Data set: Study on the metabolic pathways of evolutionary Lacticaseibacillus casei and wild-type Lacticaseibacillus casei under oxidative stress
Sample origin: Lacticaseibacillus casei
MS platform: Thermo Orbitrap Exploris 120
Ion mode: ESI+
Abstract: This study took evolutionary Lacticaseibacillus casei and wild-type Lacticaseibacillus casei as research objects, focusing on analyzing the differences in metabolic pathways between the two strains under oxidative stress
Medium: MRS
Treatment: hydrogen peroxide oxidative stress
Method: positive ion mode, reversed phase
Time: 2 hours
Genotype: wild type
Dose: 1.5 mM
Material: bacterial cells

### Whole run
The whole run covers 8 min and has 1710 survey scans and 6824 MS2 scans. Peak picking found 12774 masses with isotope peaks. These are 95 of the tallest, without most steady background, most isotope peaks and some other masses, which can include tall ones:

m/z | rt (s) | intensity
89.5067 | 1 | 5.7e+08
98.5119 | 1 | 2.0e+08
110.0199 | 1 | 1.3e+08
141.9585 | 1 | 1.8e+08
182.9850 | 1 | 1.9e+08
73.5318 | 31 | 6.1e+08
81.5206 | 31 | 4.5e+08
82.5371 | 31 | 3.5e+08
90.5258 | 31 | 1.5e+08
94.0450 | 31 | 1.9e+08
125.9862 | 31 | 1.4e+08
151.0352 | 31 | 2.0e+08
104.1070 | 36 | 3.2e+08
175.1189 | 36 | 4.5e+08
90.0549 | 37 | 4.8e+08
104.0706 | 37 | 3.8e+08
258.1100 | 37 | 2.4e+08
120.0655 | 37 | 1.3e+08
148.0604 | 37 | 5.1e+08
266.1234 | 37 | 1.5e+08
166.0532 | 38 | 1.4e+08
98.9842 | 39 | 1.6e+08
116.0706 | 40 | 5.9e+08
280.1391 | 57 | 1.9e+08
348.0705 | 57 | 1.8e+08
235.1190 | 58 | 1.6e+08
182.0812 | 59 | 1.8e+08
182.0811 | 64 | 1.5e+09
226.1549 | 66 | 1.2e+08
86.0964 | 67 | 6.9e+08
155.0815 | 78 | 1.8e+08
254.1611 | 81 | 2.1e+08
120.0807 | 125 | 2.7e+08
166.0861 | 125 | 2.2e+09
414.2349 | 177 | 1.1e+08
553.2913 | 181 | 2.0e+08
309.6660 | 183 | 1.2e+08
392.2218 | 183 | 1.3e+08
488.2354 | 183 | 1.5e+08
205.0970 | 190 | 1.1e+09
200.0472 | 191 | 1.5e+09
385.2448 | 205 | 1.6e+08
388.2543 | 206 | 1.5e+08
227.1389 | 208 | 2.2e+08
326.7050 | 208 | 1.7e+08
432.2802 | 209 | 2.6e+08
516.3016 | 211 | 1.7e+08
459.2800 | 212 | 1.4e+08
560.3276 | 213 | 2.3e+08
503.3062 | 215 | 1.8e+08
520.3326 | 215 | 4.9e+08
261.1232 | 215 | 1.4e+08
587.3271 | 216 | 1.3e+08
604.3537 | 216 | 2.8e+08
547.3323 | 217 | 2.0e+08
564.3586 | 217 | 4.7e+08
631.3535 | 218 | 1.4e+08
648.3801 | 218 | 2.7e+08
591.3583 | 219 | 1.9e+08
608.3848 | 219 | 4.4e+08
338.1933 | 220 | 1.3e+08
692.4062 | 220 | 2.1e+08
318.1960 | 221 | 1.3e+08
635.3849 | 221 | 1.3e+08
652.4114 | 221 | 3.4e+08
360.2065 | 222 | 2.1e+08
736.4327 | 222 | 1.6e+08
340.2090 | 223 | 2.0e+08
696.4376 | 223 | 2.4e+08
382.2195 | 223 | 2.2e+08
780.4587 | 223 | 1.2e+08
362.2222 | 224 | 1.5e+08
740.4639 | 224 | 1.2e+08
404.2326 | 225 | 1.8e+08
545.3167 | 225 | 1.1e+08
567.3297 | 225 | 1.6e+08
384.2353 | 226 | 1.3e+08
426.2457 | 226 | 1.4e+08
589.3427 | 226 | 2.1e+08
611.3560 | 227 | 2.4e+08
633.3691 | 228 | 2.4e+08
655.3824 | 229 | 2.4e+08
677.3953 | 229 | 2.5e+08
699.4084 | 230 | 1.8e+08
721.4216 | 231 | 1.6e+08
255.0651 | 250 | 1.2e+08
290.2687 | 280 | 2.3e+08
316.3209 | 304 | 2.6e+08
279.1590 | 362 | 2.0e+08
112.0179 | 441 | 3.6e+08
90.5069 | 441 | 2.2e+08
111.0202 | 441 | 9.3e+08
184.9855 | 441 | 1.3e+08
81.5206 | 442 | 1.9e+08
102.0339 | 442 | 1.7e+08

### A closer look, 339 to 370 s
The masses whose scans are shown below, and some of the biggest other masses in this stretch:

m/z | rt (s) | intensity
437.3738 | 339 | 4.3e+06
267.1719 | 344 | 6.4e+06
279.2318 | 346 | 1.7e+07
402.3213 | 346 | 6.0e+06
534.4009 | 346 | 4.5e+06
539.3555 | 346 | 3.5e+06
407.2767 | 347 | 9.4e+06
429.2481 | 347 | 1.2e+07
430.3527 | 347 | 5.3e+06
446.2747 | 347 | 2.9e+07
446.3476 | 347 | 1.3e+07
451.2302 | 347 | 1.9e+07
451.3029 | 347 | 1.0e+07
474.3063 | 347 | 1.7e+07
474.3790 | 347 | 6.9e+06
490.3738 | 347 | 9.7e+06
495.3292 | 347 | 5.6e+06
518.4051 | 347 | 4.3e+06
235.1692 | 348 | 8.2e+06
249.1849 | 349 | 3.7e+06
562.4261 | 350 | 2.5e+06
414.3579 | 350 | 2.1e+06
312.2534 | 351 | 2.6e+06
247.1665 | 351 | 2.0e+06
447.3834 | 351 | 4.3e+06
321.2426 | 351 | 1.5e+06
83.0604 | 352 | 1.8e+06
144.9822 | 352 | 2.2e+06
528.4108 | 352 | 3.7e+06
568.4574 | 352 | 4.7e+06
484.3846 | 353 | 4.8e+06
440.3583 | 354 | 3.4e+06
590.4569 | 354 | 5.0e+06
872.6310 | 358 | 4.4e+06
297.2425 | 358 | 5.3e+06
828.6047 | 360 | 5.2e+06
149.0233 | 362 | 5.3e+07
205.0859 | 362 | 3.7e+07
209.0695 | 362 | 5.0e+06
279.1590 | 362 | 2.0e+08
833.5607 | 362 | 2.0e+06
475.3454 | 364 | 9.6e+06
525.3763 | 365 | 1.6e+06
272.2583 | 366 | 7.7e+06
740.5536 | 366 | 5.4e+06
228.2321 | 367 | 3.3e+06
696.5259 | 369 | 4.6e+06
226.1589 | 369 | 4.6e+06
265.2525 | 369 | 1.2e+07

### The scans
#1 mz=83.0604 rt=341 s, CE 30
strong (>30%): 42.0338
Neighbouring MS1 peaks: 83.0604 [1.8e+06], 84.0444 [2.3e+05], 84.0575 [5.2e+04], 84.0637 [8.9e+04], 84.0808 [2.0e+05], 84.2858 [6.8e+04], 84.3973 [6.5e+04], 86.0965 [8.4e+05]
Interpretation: The ion is C4H7N2+. Confidence 0.99.
Fragment ions:
42.0338: C2H4N+ (loss of C2H3N)

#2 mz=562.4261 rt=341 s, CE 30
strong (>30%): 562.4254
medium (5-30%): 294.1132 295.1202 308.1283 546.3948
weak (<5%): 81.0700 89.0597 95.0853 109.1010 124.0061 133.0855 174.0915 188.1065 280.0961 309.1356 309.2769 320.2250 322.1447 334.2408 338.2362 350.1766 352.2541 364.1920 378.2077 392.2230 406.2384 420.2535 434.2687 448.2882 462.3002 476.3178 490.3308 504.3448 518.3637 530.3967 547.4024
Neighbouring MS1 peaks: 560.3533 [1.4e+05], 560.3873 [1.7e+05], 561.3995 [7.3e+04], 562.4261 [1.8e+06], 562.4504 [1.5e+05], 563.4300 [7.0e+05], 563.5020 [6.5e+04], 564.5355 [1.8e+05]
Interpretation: Low-mass fragments fit 133.0855 C6H13O3+, 109.1010 C8H13+, 95.0853 C7H11+, 89.0597 C4H9O2+, 81.0700 C6H9+. Commonly read as 89.0597 (polyethylene glycol unit), though other structures fit. No formula scored well. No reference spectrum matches.

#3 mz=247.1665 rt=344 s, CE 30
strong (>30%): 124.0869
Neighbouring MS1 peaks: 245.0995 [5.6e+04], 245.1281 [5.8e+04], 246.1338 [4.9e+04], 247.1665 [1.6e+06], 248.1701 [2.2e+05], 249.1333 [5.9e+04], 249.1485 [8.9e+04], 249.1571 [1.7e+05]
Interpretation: Ion formula probably C12H19N6+. Confidence 0.74.
Fragment ions:
124.0869: C6H10N3+ (loss of C6H9N3)

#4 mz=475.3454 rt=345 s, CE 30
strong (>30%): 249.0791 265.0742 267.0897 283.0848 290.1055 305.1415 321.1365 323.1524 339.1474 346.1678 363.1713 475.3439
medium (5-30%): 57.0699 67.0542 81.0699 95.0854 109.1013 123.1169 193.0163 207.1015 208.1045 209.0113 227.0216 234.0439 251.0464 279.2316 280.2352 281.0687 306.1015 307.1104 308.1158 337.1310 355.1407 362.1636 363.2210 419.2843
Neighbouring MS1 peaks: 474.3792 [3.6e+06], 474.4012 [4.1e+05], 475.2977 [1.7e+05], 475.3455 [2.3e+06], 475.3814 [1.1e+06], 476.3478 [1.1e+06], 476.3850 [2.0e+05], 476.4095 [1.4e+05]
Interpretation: Low-mass fragments fit 123.1169 C9H15+, 109.1013 C8H13+, 95.0854 C7H11+, 81.0699 C6H9+, 67.0542 C5H7+, 57.0699 C4H9+. No formula scored well. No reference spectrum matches.

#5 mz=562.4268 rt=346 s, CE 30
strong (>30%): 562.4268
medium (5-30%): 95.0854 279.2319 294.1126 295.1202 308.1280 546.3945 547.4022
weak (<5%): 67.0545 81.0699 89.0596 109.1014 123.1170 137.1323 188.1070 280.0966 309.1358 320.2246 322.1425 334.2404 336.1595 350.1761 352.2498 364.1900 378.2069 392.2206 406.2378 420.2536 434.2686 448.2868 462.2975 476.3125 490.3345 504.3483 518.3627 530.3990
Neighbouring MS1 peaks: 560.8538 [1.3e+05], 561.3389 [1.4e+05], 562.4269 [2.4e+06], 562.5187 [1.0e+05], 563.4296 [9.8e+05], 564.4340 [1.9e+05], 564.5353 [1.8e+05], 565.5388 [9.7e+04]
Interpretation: Low-mass fragments fit 137.1323 C10H17+, 123.1170 C9H15+, 109.1014 C8H13+, 95.0854 C7H11+, 89.0596 C4H9O2+, 81.0699 C6H9+, 67.0545 C5H7+. Tentative formulas, best first: C37H56NO3+, score 0.09. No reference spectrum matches.

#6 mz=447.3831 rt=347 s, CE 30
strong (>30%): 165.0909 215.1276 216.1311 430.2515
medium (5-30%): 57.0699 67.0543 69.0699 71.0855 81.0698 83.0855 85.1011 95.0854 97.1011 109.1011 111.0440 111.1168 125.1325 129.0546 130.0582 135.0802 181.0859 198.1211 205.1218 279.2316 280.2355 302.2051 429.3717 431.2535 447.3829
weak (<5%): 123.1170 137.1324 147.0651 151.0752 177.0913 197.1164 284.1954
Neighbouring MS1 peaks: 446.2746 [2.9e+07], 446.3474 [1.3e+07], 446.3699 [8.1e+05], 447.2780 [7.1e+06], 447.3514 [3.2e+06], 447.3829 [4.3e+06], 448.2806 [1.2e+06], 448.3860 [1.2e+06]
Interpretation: Ion formula probably C29H51O3+. Confidence 0.84. Class: Prenol lipids. The spectrum may be mixed.
Candidates for C29H50O3 [M+H]+, with the chance of each:
Tocopherylquinone, CC1=C(C)C(=O)C(CCC(C)(O)CCCC(C)CCCC(C)CCCC(C)C)=C(C)C1=O (46%)
Cc1c(C)c2c(c(C)c1OO)CCC(C)(CCCC(C)CCCC(C)CCCC(C)C)O2 (3%)
something else (51%)
Fragment ions:
447.3829: precursor
429.3717: C29H49O2+ (loss of H2O)
279.2316: C18H31O2+ (loss of C11H20O)
205.1218: C13H17O2+
197.1164: C11H17O3+
181.0859: C10H13O3+
177.0913: C11H13O2+
165.0909: C10H13O2+
151.0752: C9H11O2+
137.1324: C10H17+
135.0802: C9H11O+
129.0546: C6H9O3+
125.1325: C9H17+
123.1170: C9H15+
111.1168: C8H15+
111.0440: C6H7O2+
109.1011: C8H13+
97.1011: C7H13+
95.0854: C7H11+
85.1011: C6H13+
83.0855: C6H11+
81.0698: C6H9+
71.0855: C5H11+
69.0699: C5H9+
67.0543: C5H7+
57.0699: C4H9+

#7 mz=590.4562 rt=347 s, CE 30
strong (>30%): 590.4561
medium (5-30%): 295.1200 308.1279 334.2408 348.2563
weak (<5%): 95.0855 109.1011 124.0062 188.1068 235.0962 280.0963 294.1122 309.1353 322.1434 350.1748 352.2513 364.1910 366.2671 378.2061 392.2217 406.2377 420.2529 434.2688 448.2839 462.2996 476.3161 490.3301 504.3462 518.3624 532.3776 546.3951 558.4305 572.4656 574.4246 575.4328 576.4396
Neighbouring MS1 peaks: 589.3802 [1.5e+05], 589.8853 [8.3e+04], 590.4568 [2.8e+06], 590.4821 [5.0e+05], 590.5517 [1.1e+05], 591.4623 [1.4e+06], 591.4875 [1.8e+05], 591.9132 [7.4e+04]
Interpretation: Mass differences fit CH4O to 558.4305. Low-mass fragments fit 109.1011 C8H13+, 95.0855 C7H11+. No formula scored well. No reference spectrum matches.

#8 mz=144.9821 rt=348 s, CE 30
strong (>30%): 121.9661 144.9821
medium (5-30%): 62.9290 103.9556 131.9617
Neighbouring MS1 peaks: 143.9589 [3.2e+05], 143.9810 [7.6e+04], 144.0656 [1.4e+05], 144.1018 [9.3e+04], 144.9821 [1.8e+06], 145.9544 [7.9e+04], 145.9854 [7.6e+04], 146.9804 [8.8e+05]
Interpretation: Likely inorganic or metal-containing ion. Confidence 0.80.

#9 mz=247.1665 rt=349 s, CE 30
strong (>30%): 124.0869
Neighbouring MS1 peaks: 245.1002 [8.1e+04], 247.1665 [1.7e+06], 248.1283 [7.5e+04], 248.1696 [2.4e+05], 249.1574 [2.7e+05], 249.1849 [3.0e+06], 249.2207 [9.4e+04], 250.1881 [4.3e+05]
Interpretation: Ion formula probably C12H19N6+. Confidence 0.74.
Fragment ions:
124.0869: C6H10N3+ (loss of C6H9N3)

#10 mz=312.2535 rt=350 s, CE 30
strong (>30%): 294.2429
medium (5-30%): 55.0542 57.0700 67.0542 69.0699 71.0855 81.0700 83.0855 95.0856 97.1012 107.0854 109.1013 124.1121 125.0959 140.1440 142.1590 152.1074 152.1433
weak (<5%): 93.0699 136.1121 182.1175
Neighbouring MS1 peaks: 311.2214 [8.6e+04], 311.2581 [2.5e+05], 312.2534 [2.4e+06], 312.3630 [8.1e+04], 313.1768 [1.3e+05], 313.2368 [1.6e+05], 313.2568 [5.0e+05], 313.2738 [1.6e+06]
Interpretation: The ion is C18H34NO3+. Confidence 0.99.
Fragment ions:
294.2429: C18H32NO2+ (loss of H2O)
182.1175: C10H16NO2+ (loss of C8H18O)
152.1433: C10H18N+ (loss of C8H16O3)
152.1074: C9H14NO+ (loss of C9H20O2)
142.1590: C9H20N+ (loss of C9H14O3)
140.1440: C9H18N+ (loss of C9H16O3)
136.1121: C9H14N+ (loss of C9H20O3)
125.0959: C8H13O+ (loss of C10H21NO2)
124.1121: C8H14N+ (loss of C10H20O3)
109.1013: C8H13+
107.0854: C8H11+
97.1012: C7H13+
95.0856: C7H11+
93.0699: C7H9+
83.0855: C6H11+
81.0700: C6H9+
71.0855: C5H11+
69.0699: C5H9+
67.0542: C5H7+
57.0700: C4H9+
55.0542: C4H7+

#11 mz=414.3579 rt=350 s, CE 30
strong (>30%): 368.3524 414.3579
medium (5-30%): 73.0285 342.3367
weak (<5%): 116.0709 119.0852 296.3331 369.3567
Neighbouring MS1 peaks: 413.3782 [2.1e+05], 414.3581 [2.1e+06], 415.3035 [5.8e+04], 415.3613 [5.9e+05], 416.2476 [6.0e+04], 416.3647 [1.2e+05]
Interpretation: The ion is C24H48NO4+. Confidence 0.98.
Fragment ions:
414.3579: precursor
368.3524: C23H46NO2+ (loss of CH2O2)
342.3367: C21H44NO2+ (loss of C3H4O2)
119.0852: C9H11+
116.0709: C5H10NO2+
73.0285: C3H5O2+

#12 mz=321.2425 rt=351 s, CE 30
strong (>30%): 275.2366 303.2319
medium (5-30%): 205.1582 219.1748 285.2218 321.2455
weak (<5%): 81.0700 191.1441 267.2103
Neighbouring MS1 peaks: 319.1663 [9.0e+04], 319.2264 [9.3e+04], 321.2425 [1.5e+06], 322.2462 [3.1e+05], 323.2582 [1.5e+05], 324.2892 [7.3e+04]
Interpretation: Likely formula C20H32O3 ([M+H]+, ion C20H33O3+). Confidence 0.93.
Fragment ions:
321.2455: precursor
303.2319: C20H31O2+ (loss of H2O)
285.2218: C20H29O+ (loss of 2 H2O)
275.2366: C19H31O+ (loss of CH2O2)
267.2103: C20H27+ (loss of 3 H2O)
219.1748: C15H23O+ (loss of C5H10O2)
205.1582: C14H21O+ (loss of C6H12O2)
81.0700: C6H9+

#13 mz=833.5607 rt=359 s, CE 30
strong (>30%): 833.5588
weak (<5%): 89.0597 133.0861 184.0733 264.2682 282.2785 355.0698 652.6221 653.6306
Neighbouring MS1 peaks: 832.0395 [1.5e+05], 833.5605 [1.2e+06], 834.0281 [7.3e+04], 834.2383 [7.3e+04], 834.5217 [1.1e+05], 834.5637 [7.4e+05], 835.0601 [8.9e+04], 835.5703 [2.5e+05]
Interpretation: Low-mass fragments fit 133.0861 C6H13O3+, 89.0597 C4H9O2+. Commonly read as 133.0861 (polyethylene glycol unit), 89.0597 (polyethylene glycol unit), though other structures fit. No formula scored well. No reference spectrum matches.

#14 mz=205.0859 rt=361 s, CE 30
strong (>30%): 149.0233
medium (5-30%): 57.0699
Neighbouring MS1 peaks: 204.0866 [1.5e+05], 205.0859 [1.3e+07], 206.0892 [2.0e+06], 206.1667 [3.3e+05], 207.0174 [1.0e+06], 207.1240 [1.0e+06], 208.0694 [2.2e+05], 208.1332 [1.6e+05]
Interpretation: The ion is C12H13O3+. Confidence 1.00.
Fragment ions:
149.0233: C8H5O3+ (loss of C4H8)
57.0699: C4H9+ (loss of C8H4O3)

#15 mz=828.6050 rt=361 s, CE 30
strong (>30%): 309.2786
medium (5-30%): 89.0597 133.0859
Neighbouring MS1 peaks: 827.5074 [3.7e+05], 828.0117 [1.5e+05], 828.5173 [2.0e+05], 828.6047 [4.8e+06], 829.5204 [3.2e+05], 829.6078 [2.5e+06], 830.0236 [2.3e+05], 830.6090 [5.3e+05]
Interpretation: [M+NH4]+ of C42H82O14; a weak lead is CCCCCCCCC=CCCCCCCCC(=O)OCCOCCOCCOCCOCCOCCOCCOCCOCCOCCOCCOCCO or something close to it. Confidence 0.68.
Fragment ions:
309.2786: C20H37O2+
133.0859: C6H13O3+
89.0597: C4H9O2+

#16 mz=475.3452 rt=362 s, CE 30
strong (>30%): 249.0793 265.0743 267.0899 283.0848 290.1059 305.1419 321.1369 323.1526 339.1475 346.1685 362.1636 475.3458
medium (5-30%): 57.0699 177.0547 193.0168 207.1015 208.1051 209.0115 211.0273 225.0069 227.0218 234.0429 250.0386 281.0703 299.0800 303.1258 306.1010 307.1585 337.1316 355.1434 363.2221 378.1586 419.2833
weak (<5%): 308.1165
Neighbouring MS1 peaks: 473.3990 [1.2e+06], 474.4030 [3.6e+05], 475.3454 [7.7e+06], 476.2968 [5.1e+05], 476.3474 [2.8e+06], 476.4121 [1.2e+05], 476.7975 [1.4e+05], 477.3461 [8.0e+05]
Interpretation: Mass differences fit C4H8 to 419.2833. Low-mass fragments fit 57.0699 C4H9+. No formula scored well. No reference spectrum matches.

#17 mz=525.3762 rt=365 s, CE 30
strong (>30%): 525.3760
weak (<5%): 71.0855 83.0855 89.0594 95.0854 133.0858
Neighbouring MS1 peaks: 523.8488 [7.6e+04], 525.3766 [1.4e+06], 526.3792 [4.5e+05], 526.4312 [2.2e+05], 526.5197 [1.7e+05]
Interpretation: Likely formula C28H54O7 ([M+Na]+, ion C28H54NaO7+). Confidence 0.92. Class: Fatty Acyls. This ion alone may not settle the call.
Fragment ions:
525.3760: precursor
95.0854: C7H11+
83.0855: C6H11+
71.0855: C5H11+

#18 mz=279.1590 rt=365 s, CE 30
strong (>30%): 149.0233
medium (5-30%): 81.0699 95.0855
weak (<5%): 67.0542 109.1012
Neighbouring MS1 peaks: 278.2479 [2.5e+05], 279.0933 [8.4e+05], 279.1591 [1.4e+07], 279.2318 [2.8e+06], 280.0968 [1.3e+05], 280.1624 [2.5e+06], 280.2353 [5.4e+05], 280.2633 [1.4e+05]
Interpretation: Formula C16H22O4, ion [M+H]+. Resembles Dibutyl phthalate (CCCCOC(=O)c1ccccc1C(=O)OCCCC) but not peak for peak; possibly an isomer. Compound class: Benzene and substituted derivatives.
Fragment ions:
149.0233: C8H5O3+ (loss of C8H18O)
109.1012: C8H13+ (loss of C8H10O4)
95.0855: C7H11+ (loss of C9H12O4)
81.0699: C6H9+ (loss of C10H14O4)
67.0542: C5H7+

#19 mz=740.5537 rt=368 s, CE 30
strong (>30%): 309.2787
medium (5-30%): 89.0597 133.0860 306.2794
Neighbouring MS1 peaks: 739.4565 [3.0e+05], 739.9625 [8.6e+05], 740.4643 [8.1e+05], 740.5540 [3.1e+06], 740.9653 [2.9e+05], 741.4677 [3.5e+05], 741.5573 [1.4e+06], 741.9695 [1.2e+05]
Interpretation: Likely formula C38H74O12 ([M+NH4]+, ion C38H78NO12+). Confidence 0.99.
Candidates for C38H74O12 [M+NH4]+, with the chance of each:
CCCCCCCCC=CCCCCCCCC(=O)OCCOCCOCCOCCOCCOCCOCCOCCOCCOCCO (in silico) (22%)
something else (78%)
Fragment ions:
309.2787: C20H37O2+
306.2794: C20H36NO+
133.0860: C6H13O3+
89.0597: C4H9O2+

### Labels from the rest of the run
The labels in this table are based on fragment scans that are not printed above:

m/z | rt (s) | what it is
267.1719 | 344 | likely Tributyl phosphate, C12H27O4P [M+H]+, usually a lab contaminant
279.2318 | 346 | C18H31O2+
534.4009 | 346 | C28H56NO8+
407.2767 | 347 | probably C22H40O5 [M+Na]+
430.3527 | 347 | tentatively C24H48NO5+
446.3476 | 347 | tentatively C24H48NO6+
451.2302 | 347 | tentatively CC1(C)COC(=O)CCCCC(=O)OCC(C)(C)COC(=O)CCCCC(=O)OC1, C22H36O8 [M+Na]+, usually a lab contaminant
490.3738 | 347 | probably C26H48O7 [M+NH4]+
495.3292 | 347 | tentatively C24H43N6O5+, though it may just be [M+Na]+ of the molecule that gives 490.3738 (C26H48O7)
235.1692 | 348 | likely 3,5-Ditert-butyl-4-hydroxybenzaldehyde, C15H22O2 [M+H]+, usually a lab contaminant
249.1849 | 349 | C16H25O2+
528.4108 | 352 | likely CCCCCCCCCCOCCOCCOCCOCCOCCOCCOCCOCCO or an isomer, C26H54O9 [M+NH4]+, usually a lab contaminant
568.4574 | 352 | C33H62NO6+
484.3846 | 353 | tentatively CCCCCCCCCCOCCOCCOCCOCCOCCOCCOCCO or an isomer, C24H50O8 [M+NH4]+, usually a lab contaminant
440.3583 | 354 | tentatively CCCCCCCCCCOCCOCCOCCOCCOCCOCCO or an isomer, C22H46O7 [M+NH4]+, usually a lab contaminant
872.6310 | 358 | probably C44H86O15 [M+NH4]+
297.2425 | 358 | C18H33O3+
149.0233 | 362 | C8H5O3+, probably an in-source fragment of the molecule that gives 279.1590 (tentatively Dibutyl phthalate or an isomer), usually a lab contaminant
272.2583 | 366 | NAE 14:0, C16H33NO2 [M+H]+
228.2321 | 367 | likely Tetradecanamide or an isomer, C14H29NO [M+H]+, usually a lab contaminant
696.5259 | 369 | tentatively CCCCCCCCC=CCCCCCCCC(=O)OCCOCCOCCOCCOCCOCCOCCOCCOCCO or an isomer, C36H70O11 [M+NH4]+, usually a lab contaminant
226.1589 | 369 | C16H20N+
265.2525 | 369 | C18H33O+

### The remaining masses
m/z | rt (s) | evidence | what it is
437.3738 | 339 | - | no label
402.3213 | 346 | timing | probably [M+NH4]+ of the molecule that gives 407.2767 (C22H40O5)
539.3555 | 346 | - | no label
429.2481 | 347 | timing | probably [M+H]+ of the molecule that gives 451.2302 (C22H36O8), usually a lab contaminant
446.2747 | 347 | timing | probably [M+NH4]+ of the molecule that gives 451.2302 (C22H36O8), usually a lab contaminant
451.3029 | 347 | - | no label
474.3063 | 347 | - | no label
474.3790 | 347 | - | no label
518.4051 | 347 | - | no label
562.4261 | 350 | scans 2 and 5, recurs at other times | no label (perhaps background, or a peak's tail)
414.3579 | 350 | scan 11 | C24H48NO4+
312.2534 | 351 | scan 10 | C18H34NO3+
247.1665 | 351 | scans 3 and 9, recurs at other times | tentatively C12H19N6+ (perhaps background, or a peak's tail)
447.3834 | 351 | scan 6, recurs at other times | tentatively C29H51O3+ (the spectrum may be mixed) (perhaps background, or a peak's tail)
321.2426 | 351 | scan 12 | probably C20H32O3 [M+H]+
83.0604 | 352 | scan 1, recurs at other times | C4H7N2+ (perhaps background, or a peak's tail)
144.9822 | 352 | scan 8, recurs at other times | probably an inorganic or metal-containing ion (perhaps background, or a peak's tail)
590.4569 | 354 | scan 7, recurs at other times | no label (perhaps background, or a peak's tail)
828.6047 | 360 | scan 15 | tentatively CCCCCCCCC=CCCCCCCCC(=O)OCCOCCOCCOCCOCCOCCOCCOCCOCCOCCOCCOCCO or an isomer, C42H82O14 [M+NH4]+, usually a lab contaminant
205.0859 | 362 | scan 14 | C12H13O3+
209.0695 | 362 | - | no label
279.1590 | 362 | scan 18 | tentatively Dibutyl phthalate or an isomer, C16H22O4 [M+H]+, usually a lab contaminant
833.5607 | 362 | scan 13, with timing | probably [M+Na]+ of the molecule that gives 828.6047 (C42H82O14), usually a lab contaminant
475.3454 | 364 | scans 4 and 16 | no label
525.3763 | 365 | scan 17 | probably C28H54O7 [M+Na]+
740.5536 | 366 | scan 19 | probably C38H74O12 [M+NH4]+

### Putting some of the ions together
- At 347 s, 3 masses probably come from one molecule, tentatively CC1(C)COC(=O)CCCCC(=O)OCC(C)(C)COC(=O)CCCCC(=O)OC1 (C22H36O8), usually a lab contaminant: 451.2302 [M+Na]+, 429.2481 [M+H]+ and 446.2747 [M+NH4]+.
- At 347 s, 2 masses probably come from one molecule, C22H40O5: 407.2767 [M+Na]+ and 402.3213 [M+NH4]+.
- At 360 s, 2 masses probably come from one molecule, tentatively CCCCCCCCC=CCCCCCCCC(=O)OCCOCCOCCOCCOCCOCCOCCOCCOCCOCCOCCOCCO or an isomer (C42H82O14), usually a lab contaminant: 828.6047 [M+NH4]+ and 833.5607 [M+Na]+.
- At 362 s, 2 masses probably come from one molecule, tentatively Dibutyl phthalate or an isomer (C16H22O4), usually a lab contaminant: 279.1590 [M+H]+ and 149.0233 fragment.